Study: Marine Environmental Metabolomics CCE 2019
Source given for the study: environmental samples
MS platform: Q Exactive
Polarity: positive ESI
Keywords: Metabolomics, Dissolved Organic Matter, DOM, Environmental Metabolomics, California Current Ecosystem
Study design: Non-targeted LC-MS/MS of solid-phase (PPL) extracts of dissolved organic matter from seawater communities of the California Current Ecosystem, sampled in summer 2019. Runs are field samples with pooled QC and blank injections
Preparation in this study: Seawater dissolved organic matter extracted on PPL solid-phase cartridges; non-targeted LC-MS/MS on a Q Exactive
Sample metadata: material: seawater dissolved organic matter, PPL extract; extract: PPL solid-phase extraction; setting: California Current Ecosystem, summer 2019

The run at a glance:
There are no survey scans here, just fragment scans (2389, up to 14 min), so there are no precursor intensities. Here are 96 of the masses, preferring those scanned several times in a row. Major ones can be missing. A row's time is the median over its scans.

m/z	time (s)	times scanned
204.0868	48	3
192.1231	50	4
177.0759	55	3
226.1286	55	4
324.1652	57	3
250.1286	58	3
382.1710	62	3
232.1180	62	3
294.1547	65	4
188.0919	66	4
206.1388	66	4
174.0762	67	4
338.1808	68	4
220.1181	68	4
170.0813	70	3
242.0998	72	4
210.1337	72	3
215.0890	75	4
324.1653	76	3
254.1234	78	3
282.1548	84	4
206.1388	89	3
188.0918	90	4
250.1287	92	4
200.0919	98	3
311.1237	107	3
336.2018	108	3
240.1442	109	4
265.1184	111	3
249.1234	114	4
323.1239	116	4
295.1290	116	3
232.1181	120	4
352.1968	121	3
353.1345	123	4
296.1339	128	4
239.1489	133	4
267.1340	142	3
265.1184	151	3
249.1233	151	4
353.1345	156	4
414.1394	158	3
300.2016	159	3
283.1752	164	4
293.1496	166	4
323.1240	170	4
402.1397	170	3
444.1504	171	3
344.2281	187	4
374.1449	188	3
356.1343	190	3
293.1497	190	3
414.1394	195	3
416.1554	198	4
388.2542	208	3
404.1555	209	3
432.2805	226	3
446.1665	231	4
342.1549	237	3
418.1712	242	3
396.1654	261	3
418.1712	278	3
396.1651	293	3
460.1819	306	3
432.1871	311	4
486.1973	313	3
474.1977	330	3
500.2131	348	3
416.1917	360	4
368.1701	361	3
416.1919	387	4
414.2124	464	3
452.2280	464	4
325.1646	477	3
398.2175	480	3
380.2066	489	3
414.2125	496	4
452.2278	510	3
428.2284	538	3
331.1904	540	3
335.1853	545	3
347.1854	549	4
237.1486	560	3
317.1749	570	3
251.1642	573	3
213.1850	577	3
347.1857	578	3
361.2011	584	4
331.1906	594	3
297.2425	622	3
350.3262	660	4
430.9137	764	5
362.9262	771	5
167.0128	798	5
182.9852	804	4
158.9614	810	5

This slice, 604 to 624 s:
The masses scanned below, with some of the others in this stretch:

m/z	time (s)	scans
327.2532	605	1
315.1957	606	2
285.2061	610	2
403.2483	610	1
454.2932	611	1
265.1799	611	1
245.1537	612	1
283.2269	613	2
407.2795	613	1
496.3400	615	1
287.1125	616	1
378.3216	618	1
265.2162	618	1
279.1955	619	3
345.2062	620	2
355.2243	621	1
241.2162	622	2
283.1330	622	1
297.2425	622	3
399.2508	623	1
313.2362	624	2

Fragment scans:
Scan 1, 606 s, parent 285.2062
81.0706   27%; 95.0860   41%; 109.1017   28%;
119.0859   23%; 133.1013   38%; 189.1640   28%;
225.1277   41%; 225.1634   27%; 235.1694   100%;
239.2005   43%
Ion formula C16H29O4+; adduct and structure open. Estimated probability 1.00.
Peak formulas, by exact mass:
81.0706 C6H9+
95.0860 C7H11+
109.1017 C8H13+
119.0859 C9H11+
133.1013 C10H13+
189.1640 C14H21+
235.1694 C15H23O2+
239.2005 C15H27O2+ loss of CH2O2

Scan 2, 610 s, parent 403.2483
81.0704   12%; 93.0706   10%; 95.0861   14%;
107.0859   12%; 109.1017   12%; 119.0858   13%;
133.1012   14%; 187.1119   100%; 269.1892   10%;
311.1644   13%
Ion formula C24H35O5+; adduct and structure open. Estimated probability 1.00.
Peak formulas, by exact mass:
81.0704 C6H9+
93.0706 C7H9+
95.0861 C7H11+
107.0859 C8H11+
109.1017 C8H13+
119.0858 C9H11+
133.1012 C10H13+
187.1119 C13H15O+

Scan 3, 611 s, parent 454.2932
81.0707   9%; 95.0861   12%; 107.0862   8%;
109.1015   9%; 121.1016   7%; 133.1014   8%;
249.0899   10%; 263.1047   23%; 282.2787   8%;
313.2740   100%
[M+H]+ of LPE 16:0, C21H44NO7P (rule-based lipid annotation).
Peak formulas, by exact mass:
81.0707 C6H9+
95.0861 C7H11+
107.0862 C8H11+
109.1015 C8H13+
121.1016 C9H13+
133.1014 C10H13+
249.0899 C10H18O5P+
313.2740 C19H37O3+

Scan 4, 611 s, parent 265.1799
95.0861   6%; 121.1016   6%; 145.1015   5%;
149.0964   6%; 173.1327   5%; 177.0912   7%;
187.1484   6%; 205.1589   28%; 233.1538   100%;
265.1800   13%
C16H25O3+; most likely C16H24O3 as [M+H]+. No structure assigned. Estimated probability 0.76.
Peak formulas, by exact mass:
95.0861 C7H11+
121.1016 C9H13+
145.1015 C11H13+
149.0964 C10H13O+
173.1327 C13H17+ loss of C3H8O3
177.0912 C11H13O2+ loss of C5H12O
187.1484 C14H19+ loss of C2H6O3
205.1589 C14H21O+ loss of C2H4O2
233.1538 C15H21O2+ loss of CH4O
265.1800 precursor

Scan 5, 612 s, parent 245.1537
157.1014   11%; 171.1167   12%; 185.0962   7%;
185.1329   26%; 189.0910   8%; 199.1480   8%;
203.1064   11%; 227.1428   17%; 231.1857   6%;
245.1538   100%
Ion formula C16H21O2+; adduct and structure open. Estimated probability 1.00.
Peak formulas, by exact mass:
157.1014 C12H13+ loss of C4H8O2
171.1167 C13H15+ loss of C3H6O2
185.0962 C13H13O+ loss of C3H8O
185.1329 C14H17+ loss of C2H4O2
189.0910 C12H13O2+ loss of C4H8
199.1480 C15H19+ loss of CH2O2
203.1064 C13H15O2+ loss of C3H6
245.1538 precursor

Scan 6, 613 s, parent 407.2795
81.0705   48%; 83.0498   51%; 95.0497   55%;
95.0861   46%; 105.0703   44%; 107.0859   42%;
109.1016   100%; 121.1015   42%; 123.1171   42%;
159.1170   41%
Ion formula C24H39O5+; adduct and structure open. Estimated probability 1.00.
Peak formulas, by exact mass:
81.0705 C6H9+
83.0498 C5H7O+
95.0497 C6H7O+
95.0861 C7H11+
105.0703 C8H9+
107.0859 C8H11+
109.1016 C8H13+
121.1015 C9H13+
123.1171 C9H15+
159.1170 C12H15+

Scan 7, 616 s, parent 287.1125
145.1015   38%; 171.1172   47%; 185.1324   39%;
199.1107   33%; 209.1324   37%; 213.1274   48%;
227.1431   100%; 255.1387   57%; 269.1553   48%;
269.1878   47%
Best ion formula, uncertain: C13H19O7+.

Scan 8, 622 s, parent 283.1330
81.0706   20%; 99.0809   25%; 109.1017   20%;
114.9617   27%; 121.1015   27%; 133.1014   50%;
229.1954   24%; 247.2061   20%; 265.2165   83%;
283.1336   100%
Best ion formula, uncertain: C18H19O3+. Estimated probability 0.54.
Peak formulas, by exact mass:
81.0706 C6H9+
99.0809 C6H11O+
109.1017 C8H13+
121.1015 C9H13+
133.1014 C10H13+
283.1336 precursor

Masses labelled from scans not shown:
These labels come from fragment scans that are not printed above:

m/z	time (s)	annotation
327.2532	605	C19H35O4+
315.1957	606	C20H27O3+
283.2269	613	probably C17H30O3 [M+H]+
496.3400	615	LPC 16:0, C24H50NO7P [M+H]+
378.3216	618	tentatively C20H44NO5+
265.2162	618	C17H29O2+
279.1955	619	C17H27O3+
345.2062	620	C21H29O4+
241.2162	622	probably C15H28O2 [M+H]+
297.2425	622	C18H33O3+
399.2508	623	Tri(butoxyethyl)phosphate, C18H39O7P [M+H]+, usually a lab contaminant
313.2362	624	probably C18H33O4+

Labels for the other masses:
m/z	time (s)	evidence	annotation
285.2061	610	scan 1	C16H29O4+
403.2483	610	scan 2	C24H35O5+
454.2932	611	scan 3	LPE 16:0, C21H44NO7P [M+H]+
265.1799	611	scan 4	probably C16H24O3 [M+H]+
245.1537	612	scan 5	C16H21O2+
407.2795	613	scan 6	C24H39O5+
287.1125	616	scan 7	tentatively C13H19O7+
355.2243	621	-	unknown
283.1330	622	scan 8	tentatively C18H19O3+